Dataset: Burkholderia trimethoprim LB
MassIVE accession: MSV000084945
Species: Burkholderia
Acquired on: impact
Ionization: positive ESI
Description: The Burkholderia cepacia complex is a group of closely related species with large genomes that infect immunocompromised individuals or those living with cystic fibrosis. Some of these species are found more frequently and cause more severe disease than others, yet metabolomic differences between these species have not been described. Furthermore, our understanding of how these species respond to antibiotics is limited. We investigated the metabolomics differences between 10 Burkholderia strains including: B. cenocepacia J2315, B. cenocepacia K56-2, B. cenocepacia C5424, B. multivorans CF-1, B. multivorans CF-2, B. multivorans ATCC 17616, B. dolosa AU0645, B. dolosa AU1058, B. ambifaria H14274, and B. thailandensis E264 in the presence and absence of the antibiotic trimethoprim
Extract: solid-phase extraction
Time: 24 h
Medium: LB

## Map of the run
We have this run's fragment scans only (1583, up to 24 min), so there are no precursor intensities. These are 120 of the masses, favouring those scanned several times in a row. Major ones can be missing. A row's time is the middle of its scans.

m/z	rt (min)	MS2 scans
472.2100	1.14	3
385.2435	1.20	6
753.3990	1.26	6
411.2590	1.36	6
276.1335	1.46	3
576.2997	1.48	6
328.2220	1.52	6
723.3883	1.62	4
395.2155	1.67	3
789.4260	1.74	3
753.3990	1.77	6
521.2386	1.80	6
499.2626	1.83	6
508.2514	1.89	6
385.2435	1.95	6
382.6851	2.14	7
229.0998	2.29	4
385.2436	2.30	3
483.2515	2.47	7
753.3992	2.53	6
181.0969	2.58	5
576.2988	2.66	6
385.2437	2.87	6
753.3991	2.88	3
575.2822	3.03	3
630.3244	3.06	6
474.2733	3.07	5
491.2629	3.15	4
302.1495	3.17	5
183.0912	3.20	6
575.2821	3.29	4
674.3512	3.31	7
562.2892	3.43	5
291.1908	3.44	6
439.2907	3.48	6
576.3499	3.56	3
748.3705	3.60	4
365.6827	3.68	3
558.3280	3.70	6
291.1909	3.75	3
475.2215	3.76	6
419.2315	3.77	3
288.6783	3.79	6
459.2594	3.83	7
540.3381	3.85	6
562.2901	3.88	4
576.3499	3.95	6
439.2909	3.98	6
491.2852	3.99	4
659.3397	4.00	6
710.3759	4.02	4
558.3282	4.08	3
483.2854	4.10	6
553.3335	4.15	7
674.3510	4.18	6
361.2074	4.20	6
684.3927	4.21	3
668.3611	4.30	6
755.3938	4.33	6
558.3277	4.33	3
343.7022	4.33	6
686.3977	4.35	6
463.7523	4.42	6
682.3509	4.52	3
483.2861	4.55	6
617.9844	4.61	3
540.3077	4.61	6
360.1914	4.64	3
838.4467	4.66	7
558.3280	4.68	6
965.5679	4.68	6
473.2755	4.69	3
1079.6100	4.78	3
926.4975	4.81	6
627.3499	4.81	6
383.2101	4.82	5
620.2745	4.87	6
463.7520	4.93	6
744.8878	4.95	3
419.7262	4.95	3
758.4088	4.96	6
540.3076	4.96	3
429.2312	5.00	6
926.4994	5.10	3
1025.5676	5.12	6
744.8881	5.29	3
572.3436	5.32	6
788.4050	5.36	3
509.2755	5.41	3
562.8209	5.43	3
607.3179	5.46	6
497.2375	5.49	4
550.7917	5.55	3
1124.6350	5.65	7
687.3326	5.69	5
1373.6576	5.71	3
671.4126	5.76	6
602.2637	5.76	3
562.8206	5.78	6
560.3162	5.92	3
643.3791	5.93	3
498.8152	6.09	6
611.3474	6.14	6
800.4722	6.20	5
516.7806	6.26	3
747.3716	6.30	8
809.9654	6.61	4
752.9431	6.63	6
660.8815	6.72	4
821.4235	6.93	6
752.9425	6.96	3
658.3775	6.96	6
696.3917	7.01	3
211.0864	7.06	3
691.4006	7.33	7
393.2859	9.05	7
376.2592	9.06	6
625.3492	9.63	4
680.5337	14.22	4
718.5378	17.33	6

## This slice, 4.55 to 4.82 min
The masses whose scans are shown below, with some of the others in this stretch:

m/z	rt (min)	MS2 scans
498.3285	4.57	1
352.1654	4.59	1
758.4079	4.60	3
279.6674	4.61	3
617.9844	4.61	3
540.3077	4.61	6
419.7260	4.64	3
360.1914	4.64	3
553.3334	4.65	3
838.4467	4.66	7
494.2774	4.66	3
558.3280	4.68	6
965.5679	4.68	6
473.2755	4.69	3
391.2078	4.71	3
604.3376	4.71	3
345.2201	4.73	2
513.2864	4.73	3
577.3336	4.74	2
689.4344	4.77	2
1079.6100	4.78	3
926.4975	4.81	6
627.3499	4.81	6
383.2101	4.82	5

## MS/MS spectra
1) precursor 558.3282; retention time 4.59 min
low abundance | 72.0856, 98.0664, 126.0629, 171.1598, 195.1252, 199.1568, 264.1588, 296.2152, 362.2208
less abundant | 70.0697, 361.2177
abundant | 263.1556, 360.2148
Likely CC(C)C(N)C(=O)NC(C(=O)N1CCCC1C(=O)N1CCCC1C(=O)NC(Cc1ccccc1)C(=O)O)C(C)C or a close isomer (C29H43N5O6, [M+H]+). Confidence 0.73. Likely class: Polypeptides. This scan alone may not settle the call.
Annotated peaks: 171.1598 C8H19N4+; 263.1556 C18H19N2+; 360.2148 C16H30N3O6+ (C13H14N2 lost)

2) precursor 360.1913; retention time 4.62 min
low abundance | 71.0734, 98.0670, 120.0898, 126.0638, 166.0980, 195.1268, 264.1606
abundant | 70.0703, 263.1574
Ion formula C19H26N3O4+; adduct and structure open. This scan alone may not settle the call.

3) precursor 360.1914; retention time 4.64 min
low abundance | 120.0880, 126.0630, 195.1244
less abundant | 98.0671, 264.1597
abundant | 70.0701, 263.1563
Best ion formula, uncertain: C19H26N3O4+. May be an in-source fragment.

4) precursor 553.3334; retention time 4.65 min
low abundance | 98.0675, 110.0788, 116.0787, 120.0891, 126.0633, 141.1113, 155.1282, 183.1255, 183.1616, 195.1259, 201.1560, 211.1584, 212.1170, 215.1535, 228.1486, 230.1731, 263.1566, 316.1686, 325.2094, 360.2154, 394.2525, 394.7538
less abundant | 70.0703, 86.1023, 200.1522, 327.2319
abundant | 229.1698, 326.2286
Ion C26H45N6O7+, likely [M+H]+ of C26H44N6O7; structure open. This scan alone may not settle the call. Confidence 0.93.
Annotated peaks: 155.1282 C7H15N4+; 228.1486 C14H18N3+; 229.1698 C15H21N2+; 325.2094 C12H29N4O6+; 326.2286 C13H32N3O6+

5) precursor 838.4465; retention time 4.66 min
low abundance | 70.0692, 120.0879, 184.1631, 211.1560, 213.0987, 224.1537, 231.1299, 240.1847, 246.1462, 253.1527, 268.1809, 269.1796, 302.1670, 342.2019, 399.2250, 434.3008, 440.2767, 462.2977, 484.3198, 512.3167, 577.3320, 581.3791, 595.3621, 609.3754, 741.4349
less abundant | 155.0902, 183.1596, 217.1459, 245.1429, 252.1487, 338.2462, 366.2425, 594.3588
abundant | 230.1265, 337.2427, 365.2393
Best ion formula, uncertain: C41H60N9O10+. This scan alone may not settle the call. Confidence 0.60.
Possible structures for C41H59N9O10 [M+H]+ (probability): CCC(C)C(NC(=O)C1CCCN1C(=O)CNC(=O)C1CCCN1C(=O)C(Cc1ccccc1)NC(=O)C1CCCN1)C(=O)N1CCCC1C(=O)NC(CC(N)=O)C(=O)O (0.23); not listed (0.77)
Annotated peaks: 183.1596 C9H19N4+; 211.1560 C10H19N4O+; 252.1487 C16H18N3+

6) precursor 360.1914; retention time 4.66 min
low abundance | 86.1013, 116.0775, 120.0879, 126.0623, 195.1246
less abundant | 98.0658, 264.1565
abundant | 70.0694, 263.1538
Ion formula C19H26N3O4+; adduct and structure open. This scan alone may not settle the call.

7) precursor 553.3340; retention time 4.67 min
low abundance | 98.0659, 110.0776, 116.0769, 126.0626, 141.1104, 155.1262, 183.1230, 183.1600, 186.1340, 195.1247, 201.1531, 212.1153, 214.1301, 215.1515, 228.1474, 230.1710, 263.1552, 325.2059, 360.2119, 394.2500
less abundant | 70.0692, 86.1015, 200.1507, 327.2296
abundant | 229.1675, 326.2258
Tentatively CCC(C)C(NC(=O)C(N)CC(N)=O)C(=O)N1CCCC1C(=O)N1CCCC1C(=O)NC(CC(C)C)C(=O)O or a related isomer (C26H44N6O7, [M+H]+). Confidence 0.52. Likely class: Polypeptides. This scan alone may not settle the call.
Possible structures for C26H44N6O7 [M+H]+ (probability): CCC(C)C(NC(=O)C(N)CC(N)=O)C(=O)N1CCCC1C(=O)N1CCCC1C(=O)NC(CC(C)C)C(=O)O (0.28); CCC(C)C(NC(=O)C1CCCN1C(=O)C1CCCN1C(=O)C(NC(=O)C(N)CC(N)=O)C(C)CC)C(=O)O (in silico) (0.08); not listed (0.64)
Annotated peaks: 200.1507 C8H18N5O+; 360.2119 C16H30N3O6+ (C10H15N3O lost); 394.2500 C24H32N3O2+

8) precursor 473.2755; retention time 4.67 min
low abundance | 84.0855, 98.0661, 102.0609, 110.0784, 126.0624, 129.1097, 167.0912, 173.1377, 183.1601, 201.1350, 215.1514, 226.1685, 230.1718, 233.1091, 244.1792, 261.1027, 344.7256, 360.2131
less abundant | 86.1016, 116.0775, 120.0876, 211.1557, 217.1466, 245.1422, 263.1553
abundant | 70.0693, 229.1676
Ion C25H37N4O5+, likely [M+H]+ of C25H36N4O5; structure open. This scan alone may not settle the call. Confidence 0.91.
Possible structures for C25H36N4O5 [M+H]+ (probability): CC(C)CC(NC(=O)C(Cc1ccccc1)NC(=O)C1CCCN1C(=O)C1CCCN1)C(=O)O (in silico) (0.14); CCC(C)C(NC(=O)C(Cc1ccccc1)NC(=O)C1CCCN1C(=O)C1CCCN1)C(=O)O (in silico) (0.06); not listed (0.80)
Annotated peaks: 167.0912 C6H15O5+; 183.1601 C9H19N4+; 201.1350 C8H17N4O2+; 211.1557 C10H19N4O+; 217.1466 C14H19NO+•; 245.1422 C15H19NO2+•; 263.1553 C18H19N2+

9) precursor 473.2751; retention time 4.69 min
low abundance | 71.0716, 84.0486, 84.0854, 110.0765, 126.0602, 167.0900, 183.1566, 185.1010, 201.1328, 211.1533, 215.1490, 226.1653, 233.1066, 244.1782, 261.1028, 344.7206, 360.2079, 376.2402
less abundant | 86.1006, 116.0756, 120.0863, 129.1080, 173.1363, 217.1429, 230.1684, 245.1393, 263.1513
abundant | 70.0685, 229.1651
Ion formula C25H37N4O5+; adduct and structure open. This scan alone may not settle the call.

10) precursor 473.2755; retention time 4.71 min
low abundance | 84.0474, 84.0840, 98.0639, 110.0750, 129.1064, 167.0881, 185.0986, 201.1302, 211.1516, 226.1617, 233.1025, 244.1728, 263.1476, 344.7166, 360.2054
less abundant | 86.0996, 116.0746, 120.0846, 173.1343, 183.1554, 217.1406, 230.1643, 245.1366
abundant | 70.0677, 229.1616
Best ion formula, uncertain: C25H37N4O5+. Another ion of the same compound would help confirm this. Much of the strong signal is not assigned to this ion.

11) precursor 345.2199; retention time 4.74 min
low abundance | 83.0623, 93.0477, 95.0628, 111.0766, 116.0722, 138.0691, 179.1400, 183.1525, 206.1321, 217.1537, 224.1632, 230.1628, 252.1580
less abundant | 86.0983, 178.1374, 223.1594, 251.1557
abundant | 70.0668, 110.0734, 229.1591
Reads as magnesium adduct ion (MgC13H34N2O5Na+). Confidence 0.51.

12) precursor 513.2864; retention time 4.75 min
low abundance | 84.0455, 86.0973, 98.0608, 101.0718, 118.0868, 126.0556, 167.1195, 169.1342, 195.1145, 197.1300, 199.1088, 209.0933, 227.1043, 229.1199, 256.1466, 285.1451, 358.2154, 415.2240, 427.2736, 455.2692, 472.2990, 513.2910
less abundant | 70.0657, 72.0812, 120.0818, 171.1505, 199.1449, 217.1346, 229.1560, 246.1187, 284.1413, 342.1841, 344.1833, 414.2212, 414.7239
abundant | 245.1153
Small ions: 118.0868 C5H12NO2+, 101.0718 C4H9N2O+, 86.0973 C5H12N+, 72.0812 C4H10N+, 70.0657 C4H8N+. No formula scored well. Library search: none.

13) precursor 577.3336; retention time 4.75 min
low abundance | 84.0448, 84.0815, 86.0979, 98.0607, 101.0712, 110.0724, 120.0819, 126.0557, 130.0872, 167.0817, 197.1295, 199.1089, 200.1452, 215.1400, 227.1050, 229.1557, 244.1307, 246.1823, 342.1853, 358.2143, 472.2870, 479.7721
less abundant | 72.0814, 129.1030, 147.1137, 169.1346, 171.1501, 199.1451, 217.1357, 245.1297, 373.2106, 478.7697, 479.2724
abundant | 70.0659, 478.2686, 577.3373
Small ions: 171.1501 C9H19N2O+, 129.1030 C6H13N2O+, 126.0557 C6H8NO2+, 84.0815 C5H10N+, 72.0814 C4H10N+, 70.0659 C4H8N+. No formula scored well. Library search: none.

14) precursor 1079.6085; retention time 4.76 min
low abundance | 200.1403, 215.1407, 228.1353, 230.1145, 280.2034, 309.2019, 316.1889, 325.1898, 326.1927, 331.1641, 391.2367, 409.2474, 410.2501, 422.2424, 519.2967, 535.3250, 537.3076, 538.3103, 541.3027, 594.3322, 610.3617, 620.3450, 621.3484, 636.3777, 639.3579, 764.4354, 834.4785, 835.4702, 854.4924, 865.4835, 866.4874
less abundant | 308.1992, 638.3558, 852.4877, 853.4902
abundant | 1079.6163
Tentatively CCC(C)C(NC(=O)C(N)CC(N)=O)C(=O)N1CCCC1C(=O)N1CCCC1C(=O)NC(CC(C)C)C(=O)NC(C(=O)NC(CCC(N)=O)C(=O)NC(C(=O)N1CCCC1C(=O)NC(C(=O)O)C(C)C)C(C)O)C(C)O or a related isomer (C49H82N12O15, [M+H]+). Confidence 0.51. Likely class: Polypeptides.
Possible structures for C49H82N12O15 [M+H]+ (probability): CCC(C)C(NC(=O)C(N)CC(N)=O)C(=O)N1CCCC1C(=O)N1CCCC1C(=O)NC(CC(C)C)C(=O)NC(C(=O)NC(CCC(N)=O)C(=O)NC(C(=O)N1CCCC1C(=O)NC(C(=O)O)C(C)C)C(C)O)C(C)O (0.23); not listed (0.77)
Annotated peaks: 200.1403 C9H18N3O2+; 215.1407 C13H17N3+•; 228.1353 C10H18N3O3+; 316.1889 C15H22N7O+; 1079.6163 precursor

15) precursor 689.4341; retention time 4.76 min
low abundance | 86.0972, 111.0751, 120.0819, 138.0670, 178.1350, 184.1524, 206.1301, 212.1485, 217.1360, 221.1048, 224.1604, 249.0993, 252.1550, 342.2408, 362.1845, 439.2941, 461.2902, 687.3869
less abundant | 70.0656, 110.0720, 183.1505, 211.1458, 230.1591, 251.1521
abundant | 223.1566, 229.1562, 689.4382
Tentatively CC(C)CC(NC(=O)C1CCCN1C(=O)C(CC(C)C)NC(=O)C1CCCN1C(=O)C(CC(C)C)NC(=O)C(N)Cc1cnc[nH]1)C(=O)O or a related isomer (C34H56N8O7, [M+H]+). Confidence 0.51.
Possible structures for C34H56N8O7 [M+H]+ (probability): CC(C)CC(NC(=O)C1CCCN1C(=O)C(CC(C)C)NC(=O)C1CCCN1C(=O)C(CC(C)C)NC(=O)C(N)Cc1cnc[nH]1)C(=O)O (0.31); CC(C)CC(N)C(=O)NC(Cc1cnc[nH]1)C(=O)NC(CC(C)C)C(=O)N1CCCC1C(=O)NC(CC(C)C)C(=O)N1CCCC1C(=O)O (0.04); not listed (0.65)
Annotated peaks: 70.0656 C4H8N+; 86.0972 C5H12N+; 110.0720 C5H8N3+; 138.0670 C6H8N3O+; 229.1562 C14H19N3+•; 251.1521 C14H21NO3+•; 689.4382 precursor

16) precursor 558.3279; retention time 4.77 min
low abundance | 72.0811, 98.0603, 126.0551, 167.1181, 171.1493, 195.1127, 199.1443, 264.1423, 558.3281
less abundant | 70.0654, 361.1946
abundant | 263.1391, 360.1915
Likely CC(C)C(N)C(=O)NC(C(=O)N1CCCC1C(=O)N1CCCC1C(=O)NC(Cc1ccccc1)C(=O)O)C(C)C or a close isomer (C29H43N5O6, [M+H]+). Confidence 0.79. Likely class: Polypeptides.
Annotated peaks: 70.0654 C4H8N+; 72.0811 C4H10N+; 126.0551 C6H8NO2+; 171.1493 C9H19N2O+; 263.1391 C14H19N2O3+; 360.1915 C19H26N3O4+ (C10H18N2O2 lost); 558.3281 precursor

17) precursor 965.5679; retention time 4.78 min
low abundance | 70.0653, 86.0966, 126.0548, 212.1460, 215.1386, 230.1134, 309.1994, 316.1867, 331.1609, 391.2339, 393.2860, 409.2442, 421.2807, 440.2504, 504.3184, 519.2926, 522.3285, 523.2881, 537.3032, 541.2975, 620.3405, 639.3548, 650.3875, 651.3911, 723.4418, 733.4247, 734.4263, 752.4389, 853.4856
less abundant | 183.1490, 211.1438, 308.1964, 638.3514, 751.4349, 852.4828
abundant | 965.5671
Tentatively CCC(C)C(N)C(=O)N1CCCC1C(=O)N1CCCC1C(=O)NC(CC(C)C)C(=O)NC(C(=O)NC(CCC(N)=O)C(=O)NC(C(=O)N1CCCC1C(=O)NC(C(=O)O)C(C)C)C(C)O)C(C)O or a related isomer (C45H76N10O13, [M+H]+). Confidence 0.52. Likely class: Polypeptides.
Annotated peaks: 70.0653 C4H8N+; 86.0966 C5H12N+; 126.0548 C6H8NO2+; 183.1490 C10H19N2O+; 211.1438 C11H19N2O2+; 215.1386 C10H19N2O3+; 230.1134 C9H16N3O4+; 308.1964 C16H26N3O3+; 965.5671 precursor

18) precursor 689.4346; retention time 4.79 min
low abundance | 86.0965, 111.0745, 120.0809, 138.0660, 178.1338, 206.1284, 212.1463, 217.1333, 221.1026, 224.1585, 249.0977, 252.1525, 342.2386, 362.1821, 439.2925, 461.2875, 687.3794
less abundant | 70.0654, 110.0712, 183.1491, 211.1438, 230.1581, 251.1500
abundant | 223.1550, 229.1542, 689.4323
Tentatively CC(C)CC(NC(=O)C1CCCN1C(=O)C(CC(C)C)NC(=O)C1CCCN1C(=O)C(CC(C)C)NC(=O)C(N)Cc1cnc[nH]1)C(=O)O or a related isomer (C34H56N8O7, [M+H]+). Confidence 0.51.
Possible structures for C34H56N8O7 [M+H]+ (probability): CC(C)CC(NC(=O)C1CCCN1C(=O)C(CC(C)C)NC(=O)C1CCCN1C(=O)C(CC(C)C)NC(=O)C(N)Cc1cnc[nH]1)C(=O)O (0.31); CC(C)CC(N)C(=O)NC(Cc1cnc[nH]1)C(=O)NC(CC(C)C)C(=O)N1CCCC1C(=O)NC(CC(C)C)C(=O)N1CCCC1C(=O)O (0.04); not listed (0.65)
Annotated peaks: 70.0654 C4H8N+; 110.0712 C5H8N3+; 138.0660 C6H8N3O+; 178.1338 C10H16N3+; 183.1491 C10H19N2O+; 211.1438 C11H19N2O2+; 229.1542 C11H21N2O3+; 689.4323 precursor

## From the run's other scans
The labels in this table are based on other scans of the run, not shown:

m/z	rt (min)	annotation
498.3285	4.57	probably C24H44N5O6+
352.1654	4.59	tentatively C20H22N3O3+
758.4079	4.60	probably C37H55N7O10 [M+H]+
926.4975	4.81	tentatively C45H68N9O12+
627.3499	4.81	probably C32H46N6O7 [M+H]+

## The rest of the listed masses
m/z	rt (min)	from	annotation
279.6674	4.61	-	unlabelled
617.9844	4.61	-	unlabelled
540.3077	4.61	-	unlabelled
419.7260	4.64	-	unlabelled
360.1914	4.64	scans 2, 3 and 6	probably C19H26N3O4+
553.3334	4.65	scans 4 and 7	tentatively CCC(C)C(NC(=O)C(N)CC(N)=O)C(=O)N1CCCC1C(=O)N1CCCC1C(=O)NC(CC(C)C)C(=O)O or an isomer, C26H44N6O7 [M+H]+
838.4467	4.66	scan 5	tentatively C41H60N9O10+
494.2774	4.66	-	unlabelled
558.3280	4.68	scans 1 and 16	likely CC(C)C(N)C(=O)NC(C(=O)N1CCCC1C(=O)N1CCCC1C(=O)NC(Cc1ccccc1)C(=O)O)C(C)C or an isomer, C29H43N5O6 [M+H]+
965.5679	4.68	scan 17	tentatively CCC(C)C(N)C(=O)N1CCCC1C(=O)N1CCCC1C(=O)NC(CC(C)C)C(=O)NC(C(=O)NC(CCC(N)=O)C(=O)NC(C(=O)N1CCCC1C(=O)NC(C(=O)O)C(C)C)C(C)O)C(C)O or an isomer, C45H76N10O13 [M+H]+
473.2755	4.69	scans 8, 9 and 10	probably C25H36N4O5 [M+H]+
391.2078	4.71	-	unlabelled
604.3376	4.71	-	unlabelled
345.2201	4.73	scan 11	probably a magnesium adduct ion
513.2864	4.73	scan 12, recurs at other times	unlabelled (perhaps background, or a peak's tail)
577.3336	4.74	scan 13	unlabelled
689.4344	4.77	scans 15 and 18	tentatively CC(C)CC(NC(=O)C1CCCN1C(=O)C(CC(C)C)NC(=O)C1CCCN1C(=O)C(CC(C)C)NC(=O)C(N)Cc1cnc[nH]1)C(=O)O or an isomer, C34H56N8O7 [M+H]+
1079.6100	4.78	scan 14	tentatively CCC(C)C(NC(=O)C(N)CC(N)=O)C(=O)N1CCCC1C(=O)N1CCCC1C(=O)NC(CC(C)C)C(=O)NC(C(=O)NC(CCC(N)=O)C(=O)NC(C(=O)N1CCCC1C(=O)NC(C(=O)O)C(C)C)C(C)O)C(C)O or an isomer, C49H82N12O15 [M+H]+
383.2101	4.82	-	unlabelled